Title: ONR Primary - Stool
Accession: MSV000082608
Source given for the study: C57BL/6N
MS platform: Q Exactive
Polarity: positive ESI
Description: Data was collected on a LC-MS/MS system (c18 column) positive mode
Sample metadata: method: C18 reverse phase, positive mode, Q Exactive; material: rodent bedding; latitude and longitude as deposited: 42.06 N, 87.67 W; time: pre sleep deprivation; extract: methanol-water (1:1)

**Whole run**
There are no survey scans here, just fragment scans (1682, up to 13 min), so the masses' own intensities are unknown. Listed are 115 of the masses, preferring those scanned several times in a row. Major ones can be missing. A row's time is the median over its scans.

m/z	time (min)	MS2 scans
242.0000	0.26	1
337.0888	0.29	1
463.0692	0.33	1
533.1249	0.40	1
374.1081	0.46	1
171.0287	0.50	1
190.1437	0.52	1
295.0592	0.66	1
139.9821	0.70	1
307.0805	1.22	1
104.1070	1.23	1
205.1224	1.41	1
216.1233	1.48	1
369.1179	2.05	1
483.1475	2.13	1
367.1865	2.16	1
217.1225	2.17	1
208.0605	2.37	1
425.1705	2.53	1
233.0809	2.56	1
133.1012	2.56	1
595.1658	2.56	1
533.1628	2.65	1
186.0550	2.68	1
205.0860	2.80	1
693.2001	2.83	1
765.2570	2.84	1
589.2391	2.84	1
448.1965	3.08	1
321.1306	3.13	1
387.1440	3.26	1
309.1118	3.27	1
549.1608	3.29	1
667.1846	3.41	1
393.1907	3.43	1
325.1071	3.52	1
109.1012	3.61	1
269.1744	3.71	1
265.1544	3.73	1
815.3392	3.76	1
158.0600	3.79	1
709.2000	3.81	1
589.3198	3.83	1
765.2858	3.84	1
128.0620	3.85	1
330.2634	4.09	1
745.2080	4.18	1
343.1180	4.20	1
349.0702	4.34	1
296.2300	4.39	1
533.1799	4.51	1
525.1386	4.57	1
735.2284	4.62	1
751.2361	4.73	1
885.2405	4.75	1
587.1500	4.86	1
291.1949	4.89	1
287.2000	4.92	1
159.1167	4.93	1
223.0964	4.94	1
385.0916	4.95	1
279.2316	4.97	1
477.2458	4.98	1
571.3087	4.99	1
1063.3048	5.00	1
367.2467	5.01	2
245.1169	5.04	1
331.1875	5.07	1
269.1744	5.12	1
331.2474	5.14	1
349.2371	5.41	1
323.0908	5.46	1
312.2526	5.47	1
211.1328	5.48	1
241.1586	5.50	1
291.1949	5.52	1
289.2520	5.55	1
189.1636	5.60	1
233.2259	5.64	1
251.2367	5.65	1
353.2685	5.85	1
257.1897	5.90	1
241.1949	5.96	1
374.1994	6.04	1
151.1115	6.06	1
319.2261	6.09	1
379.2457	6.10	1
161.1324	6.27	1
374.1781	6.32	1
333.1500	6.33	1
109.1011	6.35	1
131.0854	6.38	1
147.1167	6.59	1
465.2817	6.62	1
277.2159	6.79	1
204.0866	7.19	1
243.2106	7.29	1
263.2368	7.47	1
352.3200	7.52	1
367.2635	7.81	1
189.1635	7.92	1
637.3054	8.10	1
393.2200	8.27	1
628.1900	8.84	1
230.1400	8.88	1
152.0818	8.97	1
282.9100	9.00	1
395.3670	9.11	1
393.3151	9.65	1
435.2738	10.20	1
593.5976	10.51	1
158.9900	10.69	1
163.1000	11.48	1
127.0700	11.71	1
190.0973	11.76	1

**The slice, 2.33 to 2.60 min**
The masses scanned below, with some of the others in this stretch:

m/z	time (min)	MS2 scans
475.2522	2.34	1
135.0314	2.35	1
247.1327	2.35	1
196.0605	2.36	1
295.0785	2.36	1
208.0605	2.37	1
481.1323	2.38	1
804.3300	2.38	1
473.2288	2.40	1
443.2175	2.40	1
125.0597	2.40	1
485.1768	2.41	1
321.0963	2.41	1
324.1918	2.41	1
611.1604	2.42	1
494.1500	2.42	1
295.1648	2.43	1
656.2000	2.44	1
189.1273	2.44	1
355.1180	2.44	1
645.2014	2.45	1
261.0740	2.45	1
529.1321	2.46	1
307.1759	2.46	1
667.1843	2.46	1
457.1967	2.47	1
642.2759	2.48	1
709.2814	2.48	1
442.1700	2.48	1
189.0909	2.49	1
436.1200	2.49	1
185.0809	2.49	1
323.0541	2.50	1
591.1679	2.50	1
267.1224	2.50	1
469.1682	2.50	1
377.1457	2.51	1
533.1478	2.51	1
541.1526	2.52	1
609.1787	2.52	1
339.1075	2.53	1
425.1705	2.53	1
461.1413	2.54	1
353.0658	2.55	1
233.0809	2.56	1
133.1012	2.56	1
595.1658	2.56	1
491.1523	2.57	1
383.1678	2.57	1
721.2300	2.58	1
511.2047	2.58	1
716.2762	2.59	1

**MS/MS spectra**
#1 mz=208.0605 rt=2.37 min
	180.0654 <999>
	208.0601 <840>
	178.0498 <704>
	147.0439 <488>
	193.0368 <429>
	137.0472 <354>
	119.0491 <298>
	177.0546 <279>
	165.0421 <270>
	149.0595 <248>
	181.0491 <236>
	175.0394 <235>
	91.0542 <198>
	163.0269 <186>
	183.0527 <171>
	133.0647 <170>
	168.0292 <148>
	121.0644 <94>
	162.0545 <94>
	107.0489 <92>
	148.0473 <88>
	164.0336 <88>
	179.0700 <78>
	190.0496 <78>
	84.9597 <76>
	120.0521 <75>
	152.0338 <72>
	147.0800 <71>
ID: Likely formula C10H9NO4 ([M+H]+, ion C10H10NO4+). Estimated probability 0.73.
Ranked candidates for C10H9NO4 [M+H]+:
4,6-dimethoxy-1H-indole-2,3-dione, COc1cc2c(c(OC)c1)C(=O)C(=O)N2 (0.08)
4,5-dimethoxy-1H-indole-2,3-dione, COc1ccc2c(c1OC)C(=O)C(=O)N2 (0.05)
other (0.87)

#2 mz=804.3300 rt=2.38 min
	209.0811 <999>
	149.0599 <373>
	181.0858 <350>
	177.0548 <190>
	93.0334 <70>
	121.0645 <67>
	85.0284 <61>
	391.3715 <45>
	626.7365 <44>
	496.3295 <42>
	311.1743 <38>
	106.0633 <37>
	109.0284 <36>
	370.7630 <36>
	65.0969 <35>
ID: Fragments with one fitting formula: 121.0645 C8H9O+, 93.0334 C6H5O+, 85.0284 C4H5O2+.

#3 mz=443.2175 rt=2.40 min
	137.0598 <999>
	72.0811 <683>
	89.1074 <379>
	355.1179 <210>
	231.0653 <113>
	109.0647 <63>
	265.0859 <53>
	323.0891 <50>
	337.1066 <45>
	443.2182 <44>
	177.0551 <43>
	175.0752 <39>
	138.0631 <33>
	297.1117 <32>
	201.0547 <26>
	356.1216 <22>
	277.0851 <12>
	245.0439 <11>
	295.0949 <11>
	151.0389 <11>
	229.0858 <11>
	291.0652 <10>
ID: Assigned ions: 137.0598 C8H9O2+, 89.1074 C4H13N2+, 72.0811 C4H10N+. Ion formula C24H31N2O6+; adduct and structure open. Estimated probability 0.95.

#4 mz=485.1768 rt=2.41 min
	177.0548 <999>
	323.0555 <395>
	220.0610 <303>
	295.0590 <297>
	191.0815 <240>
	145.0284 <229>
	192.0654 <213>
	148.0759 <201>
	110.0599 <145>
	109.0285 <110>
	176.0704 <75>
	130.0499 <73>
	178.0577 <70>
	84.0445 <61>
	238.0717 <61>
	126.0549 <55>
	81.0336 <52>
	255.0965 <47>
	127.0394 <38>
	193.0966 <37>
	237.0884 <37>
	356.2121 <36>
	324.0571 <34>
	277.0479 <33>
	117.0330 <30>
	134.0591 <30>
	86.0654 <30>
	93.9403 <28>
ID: Ranked ion formulas (unconfirmed): C21H29N2O11+ 0.45. Fragments with one fitting formula: 130.0499 C5H8NO3+, 126.0549 C6H8NO2+, 110.0599 C6H8NO+, 109.0285 C6H5O2+, 84.0445 C4H6NO+.

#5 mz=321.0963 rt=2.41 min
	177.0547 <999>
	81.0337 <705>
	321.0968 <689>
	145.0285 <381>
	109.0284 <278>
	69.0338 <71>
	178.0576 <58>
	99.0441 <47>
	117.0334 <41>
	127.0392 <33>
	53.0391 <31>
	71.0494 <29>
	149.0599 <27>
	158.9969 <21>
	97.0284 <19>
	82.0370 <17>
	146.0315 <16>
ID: Assigned ions: 177.0547 C10H9O3+, 81.0337 C5H5O+. Ion formula C16H17O7+; adduct and structure open. Estimated probability 0.94. Likely class: Cinnamic acids and derivatives.

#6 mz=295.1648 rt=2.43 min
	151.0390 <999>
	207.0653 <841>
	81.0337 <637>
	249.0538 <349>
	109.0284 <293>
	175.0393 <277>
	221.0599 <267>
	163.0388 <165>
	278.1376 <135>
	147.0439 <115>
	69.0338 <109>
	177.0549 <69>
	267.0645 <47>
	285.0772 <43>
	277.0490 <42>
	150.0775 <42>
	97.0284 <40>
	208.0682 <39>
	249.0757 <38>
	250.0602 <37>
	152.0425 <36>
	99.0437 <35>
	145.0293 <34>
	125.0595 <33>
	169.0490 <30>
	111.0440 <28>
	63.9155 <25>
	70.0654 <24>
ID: Assigned ions: 207.0653 C11H11O4+, 151.0390 C8H7O3+, 109.0284 C6H5O2+, 81.0337 C5H5O+. Likely formula C15H22N2O4 ([M+H]+, ion C15H23N2O4+). Estimated probability 0.78.
Ranked candidates for C15H22N2O4 [M+H]+:
Sinapoylputrescine, COc1cc(C=CC(=O)NCCCCN)cc(OC)c1O (0.15)
other (0.85)

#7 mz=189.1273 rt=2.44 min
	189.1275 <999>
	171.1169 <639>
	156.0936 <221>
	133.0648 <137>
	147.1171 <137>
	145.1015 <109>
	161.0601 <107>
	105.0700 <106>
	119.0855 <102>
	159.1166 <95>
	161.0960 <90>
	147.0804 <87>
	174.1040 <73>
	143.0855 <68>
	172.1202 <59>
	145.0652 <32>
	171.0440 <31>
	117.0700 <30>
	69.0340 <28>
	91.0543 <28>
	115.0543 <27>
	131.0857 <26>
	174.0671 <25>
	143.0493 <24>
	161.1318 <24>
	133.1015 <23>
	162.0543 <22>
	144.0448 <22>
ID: Ion formula C13H17O+; adduct and structure open. Estimated probability 1.00.

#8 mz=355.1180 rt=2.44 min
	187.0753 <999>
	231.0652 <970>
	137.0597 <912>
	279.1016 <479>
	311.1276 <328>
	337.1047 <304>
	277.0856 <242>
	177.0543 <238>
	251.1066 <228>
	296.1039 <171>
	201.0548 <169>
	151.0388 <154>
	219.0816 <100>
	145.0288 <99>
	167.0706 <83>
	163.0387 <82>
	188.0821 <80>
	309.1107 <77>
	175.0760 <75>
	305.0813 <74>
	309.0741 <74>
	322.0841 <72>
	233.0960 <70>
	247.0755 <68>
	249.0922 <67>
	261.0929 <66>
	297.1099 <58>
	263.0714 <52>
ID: Fragment formulas: 311.1276 C19H19O4+, 279.1016 C18H15O3+, 277.0856 C18H13O3+, 231.0652 C13H11O4+, 187.0753 C12H11O2+, 137.0597 C8H9O2+. Ion formula C20H19O6+; adduct and structure open. Estimated probability 1.00.

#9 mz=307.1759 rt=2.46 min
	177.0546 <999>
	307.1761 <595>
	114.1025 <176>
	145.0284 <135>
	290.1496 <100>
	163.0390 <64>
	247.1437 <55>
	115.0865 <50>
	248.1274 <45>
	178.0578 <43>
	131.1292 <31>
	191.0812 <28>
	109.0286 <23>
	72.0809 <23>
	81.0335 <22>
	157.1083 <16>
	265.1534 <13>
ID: Fragments: 177.0546 C10H9O3+, 145.0284 C9H5O2+, 131.1292 C5H15N4+, 114.1025 C5H12N3+, 72.0809 C4H10N+. [M+H]+ of C15H22N4O3. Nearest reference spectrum Feruloyl agmatine, COc1cc(C=CC(=O)NCCCCN=C(N)N)ccc1O; the fit is partial, so an isomer is as likely.

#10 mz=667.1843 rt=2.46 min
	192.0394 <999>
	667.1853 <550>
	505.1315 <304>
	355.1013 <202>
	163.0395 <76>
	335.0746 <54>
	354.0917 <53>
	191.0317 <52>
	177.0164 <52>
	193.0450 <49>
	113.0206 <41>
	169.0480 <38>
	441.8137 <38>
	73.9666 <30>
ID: Assigned ions: 505.1315 C22H26NaO12+, 355.1013 C16H19O9+, 335.0746 C14H16NaO8+, 163.0395 C9H7O3+. Likely formula C28H36O17 ([M+Na]+, ion C28H36NaO17+). Estimated probability 0.98. Likely class: Tannins.

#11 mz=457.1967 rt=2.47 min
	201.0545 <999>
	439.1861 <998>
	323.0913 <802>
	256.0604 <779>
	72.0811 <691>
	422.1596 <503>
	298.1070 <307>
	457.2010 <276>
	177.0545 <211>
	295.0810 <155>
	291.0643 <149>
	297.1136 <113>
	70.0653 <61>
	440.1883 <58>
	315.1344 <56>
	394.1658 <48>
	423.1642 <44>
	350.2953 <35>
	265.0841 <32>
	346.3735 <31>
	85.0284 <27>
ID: Likely formula C24H28N2O7 ([M+H]+, ion C24H29N2O7+). Estimated probability 0.93.
Ranked candidates for C24H28N2O7 [M+H]+:
COc1cc(C2c3cc(O)c(OC)cc3C=C(C(=O)O)C2C(=O)NCCCCN)ccc1O (in silico) (0.15)
other (0.85)

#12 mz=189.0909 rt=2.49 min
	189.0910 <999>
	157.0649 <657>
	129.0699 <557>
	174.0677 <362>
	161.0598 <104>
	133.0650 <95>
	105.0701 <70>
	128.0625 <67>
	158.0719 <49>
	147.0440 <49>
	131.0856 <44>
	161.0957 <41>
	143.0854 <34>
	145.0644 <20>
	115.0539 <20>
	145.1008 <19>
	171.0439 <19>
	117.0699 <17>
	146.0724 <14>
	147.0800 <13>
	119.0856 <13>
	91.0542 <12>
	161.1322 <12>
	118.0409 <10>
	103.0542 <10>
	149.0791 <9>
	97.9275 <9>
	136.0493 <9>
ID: Assigned ions: 157.0649 C11H9O+, 129.0699 C10H9+. Ion formula C12H13O2+; adduct and structure open. Estimated probability 1.00.

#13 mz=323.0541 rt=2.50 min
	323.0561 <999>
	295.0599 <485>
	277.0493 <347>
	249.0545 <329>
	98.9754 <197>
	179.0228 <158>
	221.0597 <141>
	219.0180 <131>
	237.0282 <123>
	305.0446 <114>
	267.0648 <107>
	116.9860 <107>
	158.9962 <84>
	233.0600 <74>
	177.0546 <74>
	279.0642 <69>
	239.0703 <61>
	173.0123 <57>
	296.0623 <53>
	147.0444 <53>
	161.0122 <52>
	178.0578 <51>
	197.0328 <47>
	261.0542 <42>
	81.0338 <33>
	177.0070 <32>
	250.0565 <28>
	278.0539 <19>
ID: Fragment formulas: 295.0599 C17H11O5+, 277.0493 C17H9O4+, 249.0545 C16H9O3+. Likely formula C18H10O6 ([M+H]+, ion C18H11O6+). Estimated probability 0.85.

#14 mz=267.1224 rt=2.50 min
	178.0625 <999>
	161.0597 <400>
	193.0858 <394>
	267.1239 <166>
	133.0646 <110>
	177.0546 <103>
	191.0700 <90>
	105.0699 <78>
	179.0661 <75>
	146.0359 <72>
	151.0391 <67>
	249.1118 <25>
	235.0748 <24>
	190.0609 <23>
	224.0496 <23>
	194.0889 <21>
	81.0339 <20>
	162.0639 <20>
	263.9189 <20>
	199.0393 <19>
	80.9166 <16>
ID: Fragments: 193.0858 C11H13O3+, 161.0597 C10H9O2+. Ion formula C14H19O5+; adduct and structure open. Estimated probability 0.99.

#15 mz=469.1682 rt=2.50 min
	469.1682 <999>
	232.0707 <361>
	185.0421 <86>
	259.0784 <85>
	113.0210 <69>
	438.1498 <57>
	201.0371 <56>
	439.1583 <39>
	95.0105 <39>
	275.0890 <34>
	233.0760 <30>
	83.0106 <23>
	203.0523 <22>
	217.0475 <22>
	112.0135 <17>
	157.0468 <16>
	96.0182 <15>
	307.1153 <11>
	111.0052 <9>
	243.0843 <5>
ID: Fragments: 439.1583 C19H28NaO10+, 259.0784 C9H16NaO7+, 201.0371 C6H10NaO6+, 185.0421 C6H10NaO5+, 113.0210 C3H6NaO3+, 95.0105 C3H4NaO2+. [M+Na]+ of C20H30O11; a weak lead is COc1cc(C=CCO)cc(OC)c1OC(CO)COC1OC(CO)C(O)C(O)C1O or something close to it. Estimated probability 0.65. Likely class: Organooxygen compounds.

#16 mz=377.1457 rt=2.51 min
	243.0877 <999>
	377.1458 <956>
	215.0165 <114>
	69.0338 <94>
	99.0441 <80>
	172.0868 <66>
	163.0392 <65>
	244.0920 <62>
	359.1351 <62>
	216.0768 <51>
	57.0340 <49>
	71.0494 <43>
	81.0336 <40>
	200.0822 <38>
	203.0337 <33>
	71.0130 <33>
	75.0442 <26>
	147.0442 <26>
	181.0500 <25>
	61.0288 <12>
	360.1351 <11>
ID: Peaks explained: 243.0877 C12H11N4O2+, 69.0338 C4H5O+. C17H20N4O6, seen as [M+H]+. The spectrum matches Riboflavin, Cc1cc2nc3c(O)nc(=O)nc-3n(CC(O)C(O)C(O)CO)c2cc1C (MSI level 2).

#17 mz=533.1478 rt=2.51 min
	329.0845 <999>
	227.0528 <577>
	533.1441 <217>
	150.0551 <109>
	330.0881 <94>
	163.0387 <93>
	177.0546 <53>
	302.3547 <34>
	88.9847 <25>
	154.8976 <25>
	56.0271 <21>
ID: Assigned product ions: 329.0845 C12H18NaO9+, 227.0528 C8H12NaO6+, 163.0387 C9H7O3+. Likely formula C20H30O15 ([M+Na]+, ion C20H30NaO15+). Estimated probability 0.73.
Ranked candidates for C20H30O15 [M+Na]+:
CC(=O)OCC1OC(OC2(COC(C)=O)OC(CO)C(O)C2O)C(OC(C)=O)C(O)C1OC(C)=O (0.06)
CC(=O)OCC1OC(OC2(COC(C)=O)OC(CO)C(O)C2O)C(OC(C)=O)C(OC(C)=O)C1O (0.05)
other (0.89)

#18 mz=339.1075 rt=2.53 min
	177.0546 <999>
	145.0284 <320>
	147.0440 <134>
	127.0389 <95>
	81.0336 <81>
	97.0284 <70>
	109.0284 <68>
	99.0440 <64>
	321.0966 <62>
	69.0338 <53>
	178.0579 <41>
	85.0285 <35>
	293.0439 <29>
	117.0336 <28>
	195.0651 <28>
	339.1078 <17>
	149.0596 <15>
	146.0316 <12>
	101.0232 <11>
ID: Peaks explained: 177.0546 C10H9O3+, 147.0440 C9H7O2+, 145.0284 C9H5O2+. Ion formula C16H19O8+; adduct and structure open. Estimated probability 1.00.

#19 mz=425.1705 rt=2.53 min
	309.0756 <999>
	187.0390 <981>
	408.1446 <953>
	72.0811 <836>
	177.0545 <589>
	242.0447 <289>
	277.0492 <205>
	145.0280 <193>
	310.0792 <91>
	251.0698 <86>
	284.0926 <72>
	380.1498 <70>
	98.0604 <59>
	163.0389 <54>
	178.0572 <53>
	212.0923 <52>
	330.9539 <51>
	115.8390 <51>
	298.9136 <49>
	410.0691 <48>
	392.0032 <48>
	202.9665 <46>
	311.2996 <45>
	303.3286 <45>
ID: Ranked ion formulas (unconfirmed): C23H25N2O6+ 0.78; C15H29N4O8S+ 0.13. Under C23H25N2O6+: peaks explained: 408.1446 C23H22NO6+, 309.0756 C18H13O5+, 187.0390 C11H7O3+, 72.0811 C4H10N+. Precursor loses NH3 to 408.1446.

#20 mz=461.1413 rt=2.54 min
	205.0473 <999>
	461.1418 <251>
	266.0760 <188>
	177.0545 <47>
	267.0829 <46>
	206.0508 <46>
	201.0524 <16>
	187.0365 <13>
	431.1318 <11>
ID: Assigned ions: 267.0829 C11H16NaO6+, 205.0473 C9H10NaO4+, 177.0545 C10H9O3+. Likely formula C21H26O10 ([M+Na]+, ion C21H26NaO10+). Estimated probability 0.87.
Ranked candidates for C21H26O10 [M+Na]+:
COc1cc(C(=O)C(CO)Oc2c(OC)cc(C(O)C(O)CO)cc2OC)ccc1O (in silico) (0.23)
other (0.77)

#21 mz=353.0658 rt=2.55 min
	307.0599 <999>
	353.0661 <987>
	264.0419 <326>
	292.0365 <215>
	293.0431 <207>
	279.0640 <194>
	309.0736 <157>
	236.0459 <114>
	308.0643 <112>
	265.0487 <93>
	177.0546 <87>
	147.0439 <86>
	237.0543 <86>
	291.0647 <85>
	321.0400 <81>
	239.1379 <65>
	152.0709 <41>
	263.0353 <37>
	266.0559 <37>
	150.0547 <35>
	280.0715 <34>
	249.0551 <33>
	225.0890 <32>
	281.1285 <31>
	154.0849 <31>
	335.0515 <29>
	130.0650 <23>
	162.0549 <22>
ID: Assigned ions: 307.0599 C18H11O5+, 279.0640 C17H11O4+, 265.0487 C16H9O4+, 147.0439 C9H7O2+. Likely formula C19H12O7 ([M+H]+, ion C19H13O7+). Estimated probability 0.82.

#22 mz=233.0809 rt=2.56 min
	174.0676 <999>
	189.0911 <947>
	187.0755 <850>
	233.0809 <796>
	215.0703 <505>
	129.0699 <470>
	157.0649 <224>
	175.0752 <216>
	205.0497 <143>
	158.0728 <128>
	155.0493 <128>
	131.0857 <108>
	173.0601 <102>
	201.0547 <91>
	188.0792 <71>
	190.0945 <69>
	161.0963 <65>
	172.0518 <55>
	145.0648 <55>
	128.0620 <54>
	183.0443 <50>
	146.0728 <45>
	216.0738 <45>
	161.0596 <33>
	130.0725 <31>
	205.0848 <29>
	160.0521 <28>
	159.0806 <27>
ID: Ion formula C13H13O4+; adduct and structure open. Estimated probability 1.00.

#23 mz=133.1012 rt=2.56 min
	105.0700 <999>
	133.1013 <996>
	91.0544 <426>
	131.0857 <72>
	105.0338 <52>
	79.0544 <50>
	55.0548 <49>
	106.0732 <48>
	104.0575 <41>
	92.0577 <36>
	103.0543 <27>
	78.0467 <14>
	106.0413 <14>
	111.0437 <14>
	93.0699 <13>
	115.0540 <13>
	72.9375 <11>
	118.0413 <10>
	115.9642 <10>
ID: Peaks explained: 105.0700 C8H9+, 91.0544 C7H7+, 79.0544 C6H7+. Ion formula C10H13+; adduct and structure open. May be an in-source fragment. Estimated probability 1.00.

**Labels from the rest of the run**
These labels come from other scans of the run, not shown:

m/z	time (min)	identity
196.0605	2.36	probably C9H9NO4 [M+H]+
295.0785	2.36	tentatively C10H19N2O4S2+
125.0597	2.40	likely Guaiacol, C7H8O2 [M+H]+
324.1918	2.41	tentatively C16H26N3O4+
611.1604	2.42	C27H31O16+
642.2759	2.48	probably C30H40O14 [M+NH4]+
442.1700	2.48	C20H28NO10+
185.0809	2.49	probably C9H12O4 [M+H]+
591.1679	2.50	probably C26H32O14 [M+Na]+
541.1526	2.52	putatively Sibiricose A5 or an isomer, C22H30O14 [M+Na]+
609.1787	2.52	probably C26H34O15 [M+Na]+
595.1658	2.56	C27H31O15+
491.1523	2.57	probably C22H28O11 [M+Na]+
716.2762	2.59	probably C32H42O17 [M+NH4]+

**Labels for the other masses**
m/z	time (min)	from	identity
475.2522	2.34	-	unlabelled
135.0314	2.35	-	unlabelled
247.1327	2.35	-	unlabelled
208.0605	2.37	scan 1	probably C10H9NO4 [M+H]+
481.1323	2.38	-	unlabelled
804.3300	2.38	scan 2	unlabelled
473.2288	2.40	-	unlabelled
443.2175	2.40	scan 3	C24H31N2O6+
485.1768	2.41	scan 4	unlabelled
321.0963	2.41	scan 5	C16H17O7+
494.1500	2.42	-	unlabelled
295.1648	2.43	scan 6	probably C15H22N2O4 [M+H]+
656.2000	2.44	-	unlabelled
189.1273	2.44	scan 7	C13H17O+
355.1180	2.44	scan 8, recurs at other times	C20H19O6+ (perhaps background, or a peak's tail)
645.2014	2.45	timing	probably [M+H]+ of the molecule that gives 667.1843 (C28H36O17)
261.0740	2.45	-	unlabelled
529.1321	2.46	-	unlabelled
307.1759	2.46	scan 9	tentatively Feruloyl agmatine or an isomer, C15H22N4O3 [M+H]+
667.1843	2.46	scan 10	probably C28H36O17 [M+Na]+
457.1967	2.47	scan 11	probably C24H28N2O7 [M+H]+
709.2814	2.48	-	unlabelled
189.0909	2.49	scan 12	C12H13O2+
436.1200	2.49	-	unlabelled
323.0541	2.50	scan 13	probably C18H10O6 [M+H]+
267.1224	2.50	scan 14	C14H19O5+
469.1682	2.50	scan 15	tentatively COc1cc(C=CCO)cc(OC)c1OC(CO)COC1OC(CO)C(O)C(O)C1O or an isomer, C20H30O11 [M+Na]+
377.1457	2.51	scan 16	putatively Riboflavin, C17H20N4O6 [M+H]+
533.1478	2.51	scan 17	probably C20H30O15 [M+Na]+
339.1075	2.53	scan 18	C16H19O8+
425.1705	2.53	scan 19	unlabelled
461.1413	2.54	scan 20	probably C21H26O10 [M+Na]+
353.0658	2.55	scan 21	probably C19H12O7 [M+H]+
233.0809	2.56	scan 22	C13H13O4+
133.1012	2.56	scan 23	C10H13+
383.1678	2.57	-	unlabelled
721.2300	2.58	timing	probably [M+Na]+ of the molecule that gives 716.2762 (C32H42O17)
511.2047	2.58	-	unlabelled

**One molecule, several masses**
- At 2.46 min, 2 masses probably come from one molecule, C28H36O17: 667.1843 [M+Na]+ and 645.2014 [M+H]+.
- At 2.59 min, 2 masses probably come from one molecule, C32H42O17: 716.2762 [M+NH4]+ and 721.2300 [M+Na]+.